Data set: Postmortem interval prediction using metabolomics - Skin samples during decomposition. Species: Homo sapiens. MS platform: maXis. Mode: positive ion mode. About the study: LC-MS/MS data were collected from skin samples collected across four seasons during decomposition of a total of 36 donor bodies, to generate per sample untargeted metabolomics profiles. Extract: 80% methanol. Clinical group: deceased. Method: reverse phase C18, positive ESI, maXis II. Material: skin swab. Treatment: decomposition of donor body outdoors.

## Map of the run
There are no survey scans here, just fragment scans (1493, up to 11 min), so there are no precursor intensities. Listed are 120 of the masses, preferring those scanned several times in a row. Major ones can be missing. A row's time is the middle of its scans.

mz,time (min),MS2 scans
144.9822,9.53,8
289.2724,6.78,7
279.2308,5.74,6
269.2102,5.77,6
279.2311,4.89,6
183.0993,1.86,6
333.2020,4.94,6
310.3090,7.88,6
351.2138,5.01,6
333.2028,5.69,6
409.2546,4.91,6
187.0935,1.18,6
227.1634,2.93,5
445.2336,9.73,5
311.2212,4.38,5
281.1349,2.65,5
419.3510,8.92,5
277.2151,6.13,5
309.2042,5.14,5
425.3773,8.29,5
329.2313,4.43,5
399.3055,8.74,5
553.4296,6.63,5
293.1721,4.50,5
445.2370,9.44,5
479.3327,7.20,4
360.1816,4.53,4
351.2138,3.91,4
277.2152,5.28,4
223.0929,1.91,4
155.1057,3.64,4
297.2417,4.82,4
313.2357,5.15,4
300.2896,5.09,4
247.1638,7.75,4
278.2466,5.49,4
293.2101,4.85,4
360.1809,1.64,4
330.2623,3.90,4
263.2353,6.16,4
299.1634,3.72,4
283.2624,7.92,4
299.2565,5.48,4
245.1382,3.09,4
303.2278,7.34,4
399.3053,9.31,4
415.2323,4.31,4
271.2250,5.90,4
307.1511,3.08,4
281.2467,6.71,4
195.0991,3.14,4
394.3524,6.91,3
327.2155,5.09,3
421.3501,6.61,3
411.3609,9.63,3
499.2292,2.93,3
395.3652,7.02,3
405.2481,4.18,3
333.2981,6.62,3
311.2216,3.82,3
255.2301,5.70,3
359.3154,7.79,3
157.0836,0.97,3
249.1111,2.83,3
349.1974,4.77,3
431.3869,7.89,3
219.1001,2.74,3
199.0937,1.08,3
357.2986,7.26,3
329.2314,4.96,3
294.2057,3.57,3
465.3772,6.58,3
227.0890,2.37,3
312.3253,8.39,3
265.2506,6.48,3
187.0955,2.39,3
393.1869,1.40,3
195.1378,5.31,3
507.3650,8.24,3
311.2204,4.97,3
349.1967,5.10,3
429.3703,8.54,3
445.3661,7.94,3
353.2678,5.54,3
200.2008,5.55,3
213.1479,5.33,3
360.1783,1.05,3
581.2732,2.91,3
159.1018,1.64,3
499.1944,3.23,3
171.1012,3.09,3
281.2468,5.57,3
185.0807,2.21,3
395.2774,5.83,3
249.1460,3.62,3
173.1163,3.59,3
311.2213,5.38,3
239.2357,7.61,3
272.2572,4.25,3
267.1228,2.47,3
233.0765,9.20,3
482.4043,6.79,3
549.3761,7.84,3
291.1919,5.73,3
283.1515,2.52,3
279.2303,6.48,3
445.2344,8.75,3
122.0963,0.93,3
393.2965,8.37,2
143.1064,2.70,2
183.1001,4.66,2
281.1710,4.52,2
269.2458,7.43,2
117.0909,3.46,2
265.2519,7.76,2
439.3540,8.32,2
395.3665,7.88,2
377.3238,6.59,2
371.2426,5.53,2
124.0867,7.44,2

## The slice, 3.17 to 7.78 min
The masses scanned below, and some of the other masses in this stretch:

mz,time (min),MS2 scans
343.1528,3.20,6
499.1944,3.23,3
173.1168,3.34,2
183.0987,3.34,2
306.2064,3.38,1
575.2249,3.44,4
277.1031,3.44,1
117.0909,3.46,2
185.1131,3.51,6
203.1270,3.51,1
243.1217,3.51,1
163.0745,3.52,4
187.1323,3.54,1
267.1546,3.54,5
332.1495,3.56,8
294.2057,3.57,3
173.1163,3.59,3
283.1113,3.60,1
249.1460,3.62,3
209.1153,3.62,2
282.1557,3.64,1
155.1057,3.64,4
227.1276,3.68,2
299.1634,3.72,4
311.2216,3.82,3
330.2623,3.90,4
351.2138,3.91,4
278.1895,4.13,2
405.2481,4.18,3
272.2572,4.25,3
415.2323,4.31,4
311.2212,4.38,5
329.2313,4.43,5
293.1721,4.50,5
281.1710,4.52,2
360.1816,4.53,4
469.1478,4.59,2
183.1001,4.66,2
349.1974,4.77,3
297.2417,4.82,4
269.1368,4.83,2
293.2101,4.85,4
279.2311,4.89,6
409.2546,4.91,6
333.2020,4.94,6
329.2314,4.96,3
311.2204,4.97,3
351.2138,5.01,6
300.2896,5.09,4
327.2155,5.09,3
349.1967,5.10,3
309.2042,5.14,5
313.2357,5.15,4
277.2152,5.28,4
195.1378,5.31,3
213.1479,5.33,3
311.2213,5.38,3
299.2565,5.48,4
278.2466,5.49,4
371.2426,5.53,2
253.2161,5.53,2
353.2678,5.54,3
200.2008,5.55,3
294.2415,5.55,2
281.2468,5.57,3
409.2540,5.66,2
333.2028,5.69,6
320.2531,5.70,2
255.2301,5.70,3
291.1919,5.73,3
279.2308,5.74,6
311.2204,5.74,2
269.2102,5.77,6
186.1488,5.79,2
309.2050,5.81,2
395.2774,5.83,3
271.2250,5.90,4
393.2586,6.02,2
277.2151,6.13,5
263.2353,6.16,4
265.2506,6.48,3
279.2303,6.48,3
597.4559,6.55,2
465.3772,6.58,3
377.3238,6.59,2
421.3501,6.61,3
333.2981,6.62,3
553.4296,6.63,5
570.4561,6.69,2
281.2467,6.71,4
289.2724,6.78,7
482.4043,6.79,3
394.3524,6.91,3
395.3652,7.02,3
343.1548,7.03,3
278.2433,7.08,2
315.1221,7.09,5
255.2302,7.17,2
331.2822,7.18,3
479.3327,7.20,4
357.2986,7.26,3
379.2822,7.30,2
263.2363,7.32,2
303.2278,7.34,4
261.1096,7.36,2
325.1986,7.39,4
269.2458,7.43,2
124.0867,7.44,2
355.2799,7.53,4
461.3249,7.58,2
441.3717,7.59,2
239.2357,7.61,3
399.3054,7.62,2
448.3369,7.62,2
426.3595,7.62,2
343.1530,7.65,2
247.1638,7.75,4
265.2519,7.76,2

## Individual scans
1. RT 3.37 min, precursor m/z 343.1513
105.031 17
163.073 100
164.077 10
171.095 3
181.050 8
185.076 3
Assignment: The ion is C20H23O5+. A better scan would help confirm this. Much of the strong signal is not assigned to this ion.

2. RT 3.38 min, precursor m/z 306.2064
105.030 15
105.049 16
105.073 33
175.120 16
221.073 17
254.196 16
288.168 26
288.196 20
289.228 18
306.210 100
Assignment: Best ion formula, uncertain: C18H28NO3+. A better scan would help confirm this.

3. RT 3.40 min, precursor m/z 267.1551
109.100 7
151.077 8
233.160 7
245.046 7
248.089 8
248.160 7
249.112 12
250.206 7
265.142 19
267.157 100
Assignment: Best ion formula, uncertain: C15H23O4+. A better scan would help confirm this.

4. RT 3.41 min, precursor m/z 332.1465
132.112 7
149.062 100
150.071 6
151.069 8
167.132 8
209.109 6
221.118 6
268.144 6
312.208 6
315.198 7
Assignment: The ion is C18H22NO5+. A better scan would help confirm this. Much of the strong signal is not assigned to this ion.

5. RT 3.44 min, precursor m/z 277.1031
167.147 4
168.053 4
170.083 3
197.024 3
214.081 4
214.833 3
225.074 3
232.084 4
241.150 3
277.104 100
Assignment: The ion is C13H18NaO5+. This ion alone may not settle the call.

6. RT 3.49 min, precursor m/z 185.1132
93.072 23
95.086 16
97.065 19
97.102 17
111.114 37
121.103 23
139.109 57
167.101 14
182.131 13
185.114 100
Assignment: Neutral losses: CH2O2 to 139.109, C2H2O3 to 111.114. Low-mass fragments fit 97.102 C7H13+, 95.086 C7H11+, 93.072 C7H9+.

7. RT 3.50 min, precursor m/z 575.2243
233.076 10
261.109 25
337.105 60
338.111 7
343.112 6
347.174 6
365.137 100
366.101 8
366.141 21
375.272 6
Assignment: Ion C31H36NaO9+, likely [M+Na]+ of C31H36O9; structure open. A better scan would help confirm this. Estimated probability 0.73.

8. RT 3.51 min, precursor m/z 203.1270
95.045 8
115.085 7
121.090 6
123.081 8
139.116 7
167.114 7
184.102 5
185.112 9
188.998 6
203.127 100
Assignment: Best ion formula, uncertain: C10H19O4+. A better scan would help confirm this.

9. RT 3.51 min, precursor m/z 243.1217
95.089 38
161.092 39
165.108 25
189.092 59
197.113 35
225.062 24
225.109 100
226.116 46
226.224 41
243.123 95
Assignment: Best ion formula, uncertain: C12H19O5+. A better scan would help confirm this. Much of the strong signal is not assigned to this ion.

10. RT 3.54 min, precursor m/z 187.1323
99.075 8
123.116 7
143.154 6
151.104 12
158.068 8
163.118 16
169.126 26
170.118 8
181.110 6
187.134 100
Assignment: Best ion formula, uncertain: C10H19O3+.

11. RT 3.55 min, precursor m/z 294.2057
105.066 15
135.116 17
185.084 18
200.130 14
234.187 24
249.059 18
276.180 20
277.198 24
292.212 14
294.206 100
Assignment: Fragments: 234.187 C15H24NO+, 135.116 C10H15+. Best ion formula, uncertain: C17H28NO3+.

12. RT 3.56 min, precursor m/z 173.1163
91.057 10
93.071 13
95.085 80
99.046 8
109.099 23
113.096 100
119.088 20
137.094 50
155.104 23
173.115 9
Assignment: Ion C9H17O3+, likely [M+H]+ of C9H16O3; structure open. A better scan would help confirm this. Estimated probability 0.86.

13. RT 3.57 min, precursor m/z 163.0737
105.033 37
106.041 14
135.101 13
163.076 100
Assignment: The ion is C10H11O2+. A better scan would help confirm this. Estimated probability 0.93.
Chance of each structure for C10H10O2 [M+H]+: 0.33 Benzoylacetone, CC(=O)CC(=O)c1ccccc1 | 0.14 Allyl benzoate, C=CCOC(=O)c1ccccc1 | 0.53 none of these

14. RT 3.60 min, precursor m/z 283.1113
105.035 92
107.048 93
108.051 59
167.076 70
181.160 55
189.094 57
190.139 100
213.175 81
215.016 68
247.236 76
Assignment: Best ion formula, uncertain: C12H20NaO6+. This ion alone may not settle the call. Much of the strong signal is not assigned to this ion.

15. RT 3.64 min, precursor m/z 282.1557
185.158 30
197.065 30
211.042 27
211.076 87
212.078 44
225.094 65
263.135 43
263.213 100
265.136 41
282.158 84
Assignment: No confident match or formula.

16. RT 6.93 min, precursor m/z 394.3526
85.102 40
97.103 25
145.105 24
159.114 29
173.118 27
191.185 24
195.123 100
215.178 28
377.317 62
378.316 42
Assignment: The ion is C21H48NO5+. A better scan would help confirm this.

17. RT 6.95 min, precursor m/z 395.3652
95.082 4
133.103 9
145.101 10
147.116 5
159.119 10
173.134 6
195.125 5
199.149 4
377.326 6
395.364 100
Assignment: Best ion formula, uncertain: C29H47+. A better scan would help confirm this.

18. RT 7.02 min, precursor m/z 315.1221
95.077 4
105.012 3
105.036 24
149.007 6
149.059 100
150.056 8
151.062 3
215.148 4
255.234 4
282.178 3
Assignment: Ion C18H19O5+, likely [M+H]+ of C18H18O5; structure open. A better scan would help confirm this. Estimated probability 0.89.
Chance of each structure for C18H18O5 [M+H]+: 0.27 Diethylene glycol dibenzoate, O=C(OCCOCCOC(=O)c1ccccc1)c1ccccc1 | 0.73 none of these

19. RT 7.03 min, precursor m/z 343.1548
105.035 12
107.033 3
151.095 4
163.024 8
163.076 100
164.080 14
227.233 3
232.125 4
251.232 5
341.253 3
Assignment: [M+H]+ of C20H22O5; best candidate, uncertain: Di(propylene glycol) dibenzoate, CC(COCC(C)OC(=O)c1ccccc1)OC(=O)c1ccccc1. A better scan would help confirm this. Estimated probability 0.59.
Chance of each structure for C20H22O5 [M+H]+: 0.59 Di(propylene glycol) dibenzoate, CC(COCC(C)OC(=O)c1ccccc1)OC(=O)c1ccccc1 | 0.08 2-(2-benzoyloxypropoxy)propyl benzoate, CC(COC(=O)c1ccccc1)OCC(C)OC(=O)c1ccccc1 | 0.06 3-(3-benzoyloxypropoxy)propyl benzoate, O=C(OCCCOCCCOC(=O)c1ccccc1)c1ccccc1 | 0.27 none of these

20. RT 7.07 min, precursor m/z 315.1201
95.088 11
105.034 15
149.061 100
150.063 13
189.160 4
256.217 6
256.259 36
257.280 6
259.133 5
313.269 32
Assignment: [M+H]+ of C18H18O5; best candidate, uncertain: Diethylene glycol dibenzoate, O=C(OCCOCCOC(=O)c1ccccc1)c1ccccc1. A better scan would help confirm this. Estimated probability 0.62.
Chance of each structure for C18H18O5 [M+H]+: 0.62 Diethylene glycol dibenzoate, O=C(OCCOCCOC(=O)c1ccccc1)c1ccccc1 | 0.38 none of these

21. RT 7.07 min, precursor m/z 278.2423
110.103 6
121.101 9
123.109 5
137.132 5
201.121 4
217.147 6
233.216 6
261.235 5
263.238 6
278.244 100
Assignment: Best ion formula, uncertain: C16H33NNaO+. This ion alone may not settle the call.

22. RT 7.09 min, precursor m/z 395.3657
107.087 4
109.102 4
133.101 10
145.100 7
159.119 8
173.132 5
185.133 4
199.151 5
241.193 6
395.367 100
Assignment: Fragments: 241.193 C18H25+, 173.132 C13H17+, 145.100 C11H13+, 133.101 C10H13+. Best ion formula, uncertain: C29H47+. Estimated probability 0.79. Likely class: Steroids and steroid derivatives.
Chance of each structure: 0.10 Ikshusterol, CCC(CCC(C)C1CCC2C3C(O)C=C4CC(O)CCC4(C)C3CCC12C)C(C)C as [M+H-2H2O]+ | 0.05 CCC(CCC(C)C1CCC2C3C=CC4=CC=CCC4(C)C3CCC12C)C(C)C as [M+H]+ | 0.04 CCC(C=CC(C)C1CCC2C3CC=C4CC=CCC4(C)C3CCC12C)C(C)C as [M+H]+ | 0.81 none of these

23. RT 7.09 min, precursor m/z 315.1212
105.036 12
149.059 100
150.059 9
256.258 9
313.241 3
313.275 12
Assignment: [M+H]+ of C18H18O5; best candidate, uncertain: Diethylene glycol dibenzoate, O=C(OCCOCCOC(=O)c1ccccc1)c1ccccc1. A better scan would help confirm this. Estimated probability 0.62.
Chance of each structure for C18H18O5 [M+H]+: 0.62 Diethylene glycol dibenzoate, O=C(OCCOCCOC(=O)c1ccccc1)c1ccccc1 | 0.38 none of these

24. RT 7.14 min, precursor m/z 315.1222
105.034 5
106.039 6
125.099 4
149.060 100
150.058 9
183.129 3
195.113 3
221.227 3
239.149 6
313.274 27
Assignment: Fragment formulas: 149.060 C9H9O2+, 105.034 C7H5O+. [M+H]+ of C18H18O5; a weak lead is Diethylene glycol dibenzoate, O=C(OCCOCCOC(=O)c1ccccc1)c1ccccc1 or something close to it. Estimated probability 0.57.
Chance of each structure for C18H18O5 [M+H]+: 0.43 Diethylene glycol dibenzoate, O=C(OCCOCCOC(=O)c1ccccc1)c1ccccc1 | 0.57 none of these

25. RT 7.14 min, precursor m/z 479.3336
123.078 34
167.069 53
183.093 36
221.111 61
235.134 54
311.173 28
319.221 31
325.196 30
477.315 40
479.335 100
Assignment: Best ion formula, uncertain: C26H48NaO6+. A better scan would help confirm this.

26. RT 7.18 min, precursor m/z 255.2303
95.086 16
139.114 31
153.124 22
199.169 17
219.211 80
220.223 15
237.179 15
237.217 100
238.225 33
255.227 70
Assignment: Neutral losses: 2 H2O to 219.211, C4H8 to 199.169.

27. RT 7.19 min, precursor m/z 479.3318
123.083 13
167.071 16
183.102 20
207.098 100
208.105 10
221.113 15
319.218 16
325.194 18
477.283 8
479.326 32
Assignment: Ion C26H48NaO6+, likely [M+Na]+ of C26H48O6; structure open. A better scan would help confirm this. Estimated probability 0.76.

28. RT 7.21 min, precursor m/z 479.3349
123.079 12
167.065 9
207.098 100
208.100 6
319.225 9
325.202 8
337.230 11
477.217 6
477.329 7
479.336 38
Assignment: Ion C26H48NaO6+, likely [M+Na]+ of C26H48O6; structure open. A better scan would help confirm this. Estimated probability 0.76.

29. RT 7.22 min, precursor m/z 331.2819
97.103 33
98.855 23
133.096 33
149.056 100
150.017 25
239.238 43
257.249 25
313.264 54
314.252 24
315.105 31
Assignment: The ion is C19H39O4+. A better scan would help confirm this. Much of the strong signal is not assigned to this ion.

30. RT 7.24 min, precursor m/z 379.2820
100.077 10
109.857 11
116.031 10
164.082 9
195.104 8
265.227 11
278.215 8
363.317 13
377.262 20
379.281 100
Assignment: The ion is C21H40NaO4+. This ion alone may not settle the call.

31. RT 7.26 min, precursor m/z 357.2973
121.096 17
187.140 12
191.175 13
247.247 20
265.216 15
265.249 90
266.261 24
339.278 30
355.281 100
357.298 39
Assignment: The ion is C21H41O4+. A better scan would help confirm this. Much of the strong signal is not assigned to this ion.

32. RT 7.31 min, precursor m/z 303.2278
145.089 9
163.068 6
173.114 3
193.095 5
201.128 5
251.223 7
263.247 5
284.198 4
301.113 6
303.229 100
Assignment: The ion is C18H32NaO2+. This ion alone may not settle the call.

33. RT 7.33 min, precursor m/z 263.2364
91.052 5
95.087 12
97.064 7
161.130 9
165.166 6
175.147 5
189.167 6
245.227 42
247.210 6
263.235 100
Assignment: Fragments: 245.227 C18H29+, 175.147 C13H19+, 97.064 C6H9O+, 95.087 C7H11+. Ion C18H31O+, likely [M+H]+ of C18H30O; structure open. Estimated probability 0.70.

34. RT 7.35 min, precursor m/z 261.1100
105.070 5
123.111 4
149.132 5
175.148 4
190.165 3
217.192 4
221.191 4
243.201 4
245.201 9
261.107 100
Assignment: The ion is C13H18NaO4+. This ion alone may not settle the call.

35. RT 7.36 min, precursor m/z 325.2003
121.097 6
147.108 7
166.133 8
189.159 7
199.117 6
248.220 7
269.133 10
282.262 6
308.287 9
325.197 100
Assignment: Best ion formula, uncertain: C16H30NaO5+. This ion alone may not settle the call.

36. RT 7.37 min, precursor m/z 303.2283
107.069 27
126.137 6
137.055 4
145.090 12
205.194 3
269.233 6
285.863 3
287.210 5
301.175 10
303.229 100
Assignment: The ion is C18H32NaO2+. This ion alone may not settle the call.

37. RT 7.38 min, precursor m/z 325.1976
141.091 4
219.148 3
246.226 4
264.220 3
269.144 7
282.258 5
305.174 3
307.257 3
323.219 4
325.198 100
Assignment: The ion is C16H30NaO5+. This ion alone may not settle the call.

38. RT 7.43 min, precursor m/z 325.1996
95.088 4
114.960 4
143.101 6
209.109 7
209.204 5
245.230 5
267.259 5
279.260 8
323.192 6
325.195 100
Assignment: Best ion formula, uncertain: C16H30NaO5+. This ion alone may not settle the call.

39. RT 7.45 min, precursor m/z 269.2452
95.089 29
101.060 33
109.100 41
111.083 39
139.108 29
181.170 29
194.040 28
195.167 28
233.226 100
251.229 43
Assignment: Peaks explained: 233.226 C17H29+, 109.100 C8H13+, 101.060 C5H9O2+. [M+H]+ of C17H32O2; a weak lead is 5-tridecyloxolan-2-one, CCCCCCCCCCCCCC1CCC(=O)O1 or something close to it. Much of the strong signal is not assigned to this ion.

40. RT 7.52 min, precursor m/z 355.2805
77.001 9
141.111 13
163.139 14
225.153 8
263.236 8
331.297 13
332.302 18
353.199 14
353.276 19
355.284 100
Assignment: Best ion formula, uncertain: C21H39O4+. A better scan would help confirm this.

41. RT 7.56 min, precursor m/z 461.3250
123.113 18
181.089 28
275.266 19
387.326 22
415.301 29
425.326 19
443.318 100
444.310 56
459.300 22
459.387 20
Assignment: Fragments: 443.318 C28H43O4+, 387.326 C26H43O2+. Best ion formula, uncertain: C28H45O5+. Much of the strong signal is not assigned to this ion.

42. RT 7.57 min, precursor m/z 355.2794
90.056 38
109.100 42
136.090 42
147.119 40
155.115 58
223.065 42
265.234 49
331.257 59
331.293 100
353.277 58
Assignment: Best ion formula, uncertain: C21H39O4+. A better scan would help confirm this.

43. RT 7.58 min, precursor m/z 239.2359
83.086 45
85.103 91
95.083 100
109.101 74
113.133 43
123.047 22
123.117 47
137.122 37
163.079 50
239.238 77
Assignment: Peaks explained: 123.117 C9H15+, 109.101 C8H13+, 83.086 C6H11+. Best ion formula, uncertain: C16H31O+. Much of the strong signal is not assigned to this ion.

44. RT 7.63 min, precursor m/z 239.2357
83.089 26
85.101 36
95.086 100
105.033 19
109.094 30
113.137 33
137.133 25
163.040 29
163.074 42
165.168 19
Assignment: Assigned ions: 137.133 C10H17+, 95.086 C7H11+, 85.101 C6H13+. Best ion formula, uncertain: C16H31O+.

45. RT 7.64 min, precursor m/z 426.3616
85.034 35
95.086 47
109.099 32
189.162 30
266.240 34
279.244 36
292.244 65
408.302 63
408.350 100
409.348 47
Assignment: Best ion formula, uncertain: C25H48NO4+. A better scan would help confirm this. Much of the strong signal is not assigned to this ion.

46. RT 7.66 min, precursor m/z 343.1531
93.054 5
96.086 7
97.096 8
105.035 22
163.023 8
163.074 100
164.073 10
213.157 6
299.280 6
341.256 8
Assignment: [M+H]+ of C20H22O5; best candidate, uncertain: Di(propylene glycol) dibenzoate, CC(COCC(C)OC(=O)c1ccccc1)OC(=O)c1ccccc1. A better scan would help confirm this. Estimated probability 0.56.
Chance of each structure for C20H22O5 [M+H]+: 0.56 Di(propylene glycol) dibenzoate, CC(COCC(C)OC(=O)c1ccccc1)OC(=O)c1ccccc1 | 0.03 2-(2-benzoyloxypropoxy)propyl benzoate, CC(COC(=O)c1ccccc1)OCC(C)OC(=O)c1ccccc1 | 0.41 none of these

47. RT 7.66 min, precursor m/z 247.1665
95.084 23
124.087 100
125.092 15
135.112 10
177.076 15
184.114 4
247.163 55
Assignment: Possibly a dimer of the ion at 124.087. Candidate ion formulas, none certain: C16H23O2+ 0.14.

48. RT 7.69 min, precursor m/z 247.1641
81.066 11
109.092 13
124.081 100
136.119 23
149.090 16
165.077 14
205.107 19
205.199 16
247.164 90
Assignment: Best ion formula, uncertain: C12H19N6+. A better scan would help confirm this.

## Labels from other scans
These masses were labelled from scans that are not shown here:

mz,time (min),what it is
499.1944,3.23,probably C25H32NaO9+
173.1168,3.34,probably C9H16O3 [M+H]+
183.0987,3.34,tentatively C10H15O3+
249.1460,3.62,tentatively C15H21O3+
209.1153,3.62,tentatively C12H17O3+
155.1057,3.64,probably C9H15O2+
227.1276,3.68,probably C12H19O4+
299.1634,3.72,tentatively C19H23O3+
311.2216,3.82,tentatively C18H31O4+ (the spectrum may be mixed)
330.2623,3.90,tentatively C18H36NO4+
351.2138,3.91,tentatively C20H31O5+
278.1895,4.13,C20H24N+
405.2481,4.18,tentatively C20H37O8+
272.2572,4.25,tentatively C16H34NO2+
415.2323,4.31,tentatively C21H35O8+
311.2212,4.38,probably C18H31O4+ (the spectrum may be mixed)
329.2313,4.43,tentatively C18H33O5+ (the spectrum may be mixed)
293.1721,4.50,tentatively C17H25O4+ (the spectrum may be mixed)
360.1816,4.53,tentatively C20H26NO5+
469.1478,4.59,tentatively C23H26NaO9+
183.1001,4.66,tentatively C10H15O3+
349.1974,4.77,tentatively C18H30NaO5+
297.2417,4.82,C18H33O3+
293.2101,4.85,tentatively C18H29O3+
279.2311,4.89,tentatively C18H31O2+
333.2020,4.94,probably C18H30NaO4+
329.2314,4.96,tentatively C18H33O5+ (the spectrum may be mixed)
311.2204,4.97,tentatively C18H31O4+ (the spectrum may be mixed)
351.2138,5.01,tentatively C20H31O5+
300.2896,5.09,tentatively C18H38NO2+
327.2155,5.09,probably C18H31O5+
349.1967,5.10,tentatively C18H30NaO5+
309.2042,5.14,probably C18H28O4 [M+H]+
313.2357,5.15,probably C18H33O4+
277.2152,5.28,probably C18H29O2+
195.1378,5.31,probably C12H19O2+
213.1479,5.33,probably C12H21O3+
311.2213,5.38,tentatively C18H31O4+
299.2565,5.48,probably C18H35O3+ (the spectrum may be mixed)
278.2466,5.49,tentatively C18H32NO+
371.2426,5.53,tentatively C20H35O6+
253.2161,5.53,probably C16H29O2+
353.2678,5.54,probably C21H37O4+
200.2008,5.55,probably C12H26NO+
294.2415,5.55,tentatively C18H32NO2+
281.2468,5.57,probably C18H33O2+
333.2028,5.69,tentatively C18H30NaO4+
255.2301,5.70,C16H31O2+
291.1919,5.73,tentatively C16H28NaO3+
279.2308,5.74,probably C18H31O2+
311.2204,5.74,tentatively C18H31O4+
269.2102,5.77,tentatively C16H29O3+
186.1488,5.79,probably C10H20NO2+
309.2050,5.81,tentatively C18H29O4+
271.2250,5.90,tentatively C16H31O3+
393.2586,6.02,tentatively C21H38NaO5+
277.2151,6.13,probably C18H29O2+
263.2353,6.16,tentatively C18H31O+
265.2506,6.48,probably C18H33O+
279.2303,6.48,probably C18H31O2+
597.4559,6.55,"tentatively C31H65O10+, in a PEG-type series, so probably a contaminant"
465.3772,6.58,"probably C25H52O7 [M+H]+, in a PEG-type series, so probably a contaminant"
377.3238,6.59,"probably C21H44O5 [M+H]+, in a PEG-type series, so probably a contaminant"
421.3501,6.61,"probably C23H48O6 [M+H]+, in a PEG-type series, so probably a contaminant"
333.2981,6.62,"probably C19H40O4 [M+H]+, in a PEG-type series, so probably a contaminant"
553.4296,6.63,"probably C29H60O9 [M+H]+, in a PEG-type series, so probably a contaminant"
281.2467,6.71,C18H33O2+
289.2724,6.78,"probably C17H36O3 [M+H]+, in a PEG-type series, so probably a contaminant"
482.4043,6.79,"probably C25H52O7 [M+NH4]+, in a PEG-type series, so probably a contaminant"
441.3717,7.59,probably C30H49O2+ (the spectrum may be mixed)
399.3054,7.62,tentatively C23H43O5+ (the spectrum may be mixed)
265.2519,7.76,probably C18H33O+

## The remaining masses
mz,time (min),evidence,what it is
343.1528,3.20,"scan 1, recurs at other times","probably C20H23O5+ (the spectrum may be mixed) (perhaps background, or a peak's tail)"
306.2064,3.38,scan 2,tentatively C18H28NO3+
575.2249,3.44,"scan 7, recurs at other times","probably C31H36O9 [M+Na]+ (perhaps background, or a peak's tail)"
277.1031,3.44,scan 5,probably C13H18NaO5+
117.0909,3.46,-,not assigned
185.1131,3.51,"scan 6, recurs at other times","not assigned (perhaps background, or a peak's tail)"
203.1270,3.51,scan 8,tentatively C10H19O4+
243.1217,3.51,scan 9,tentatively C12H19O5+ (the spectrum may be mixed)
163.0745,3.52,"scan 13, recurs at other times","probably C10H11O2+ (perhaps background, or a peak's tail)"
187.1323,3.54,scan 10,tentatively C10H19O3+
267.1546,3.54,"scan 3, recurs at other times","tentatively C15H23O4+ (perhaps background, or a peak's tail)"
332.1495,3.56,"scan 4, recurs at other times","probably C18H22NO5+ (the spectrum may be mixed) (perhaps background, or a peak's tail)"
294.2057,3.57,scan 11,tentatively C17H28NO3+
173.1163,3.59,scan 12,probably C9H16O3 [M+H]+
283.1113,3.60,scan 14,tentatively C12H20NaO6+ (the spectrum may be mixed)
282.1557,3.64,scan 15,not assigned
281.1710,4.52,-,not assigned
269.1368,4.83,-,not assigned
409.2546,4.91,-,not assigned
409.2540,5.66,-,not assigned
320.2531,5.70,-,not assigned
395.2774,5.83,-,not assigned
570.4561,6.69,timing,"probably [M+NH4]+ of the molecule that gives 553.4296 (C29H60O9), in a PEG-type series, so probably a contaminant"
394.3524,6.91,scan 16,"probably C21H48NO5+, in a PEG-type series, so probably a contaminant"
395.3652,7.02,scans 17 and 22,tentatively C29H47+
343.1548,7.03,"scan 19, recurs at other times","tentatively Di(propylene glycol) dibenzoate, C20H22O5 [M+H]+, usually a lab contaminant (perhaps background, or a peak's tail)"
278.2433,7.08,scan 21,tentatively C16H33NNaO+
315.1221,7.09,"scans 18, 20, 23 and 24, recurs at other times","tentatively Diethylene glycol dibenzoate, C18H18O5 [M+H]+, usually a lab contaminant (perhaps background, or a peak's tail)"
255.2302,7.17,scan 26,not assigned
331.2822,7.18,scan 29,probably C19H39O4+ (the spectrum may be mixed)
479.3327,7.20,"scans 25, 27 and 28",probably C26H48O6 [M+Na]+
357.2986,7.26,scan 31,probably C21H41O4+ (the spectrum may be mixed)
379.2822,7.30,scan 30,probably C21H40NaO4+
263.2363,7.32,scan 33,probably C18H30O [M+H]+
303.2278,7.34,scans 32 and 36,probably C18H32NaO2+
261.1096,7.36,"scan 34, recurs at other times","probably C13H18NaO4+ (perhaps background, or a peak's tail)"
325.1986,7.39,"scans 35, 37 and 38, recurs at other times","tentatively C16H30NaO5+ (perhaps background, or a peak's tail)"
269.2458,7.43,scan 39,"tentatively 5-tridecyloxolan-2-one or an isomer, C17H32O2 [M+H]+ (the spectrum may be mixed)"
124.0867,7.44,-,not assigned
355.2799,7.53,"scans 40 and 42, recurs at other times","tentatively C21H39O4+ (perhaps background, or a peak's tail)"
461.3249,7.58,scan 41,tentatively C28H45O5+ (the spectrum may be mixed)
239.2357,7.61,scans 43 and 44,tentatively C16H31O+ (the spectrum may be mixed)
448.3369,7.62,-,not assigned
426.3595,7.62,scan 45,tentatively C25H48NO4+ (the spectrum may be mixed)
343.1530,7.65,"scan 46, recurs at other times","tentatively Di(propylene glycol) dibenzoate, C20H22O5 [M+H]+, usually a lab contaminant (perhaps background, or a peak's tail)"
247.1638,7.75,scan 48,tentatively C12H19N6+

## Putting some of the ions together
- At 6.63 min, 2 masses probably come from one molecule, C29H60O9, in a PEG-type series, so probably a contaminant: 553.4296 [M+H]+ and 570.4561 [M+NH4]+.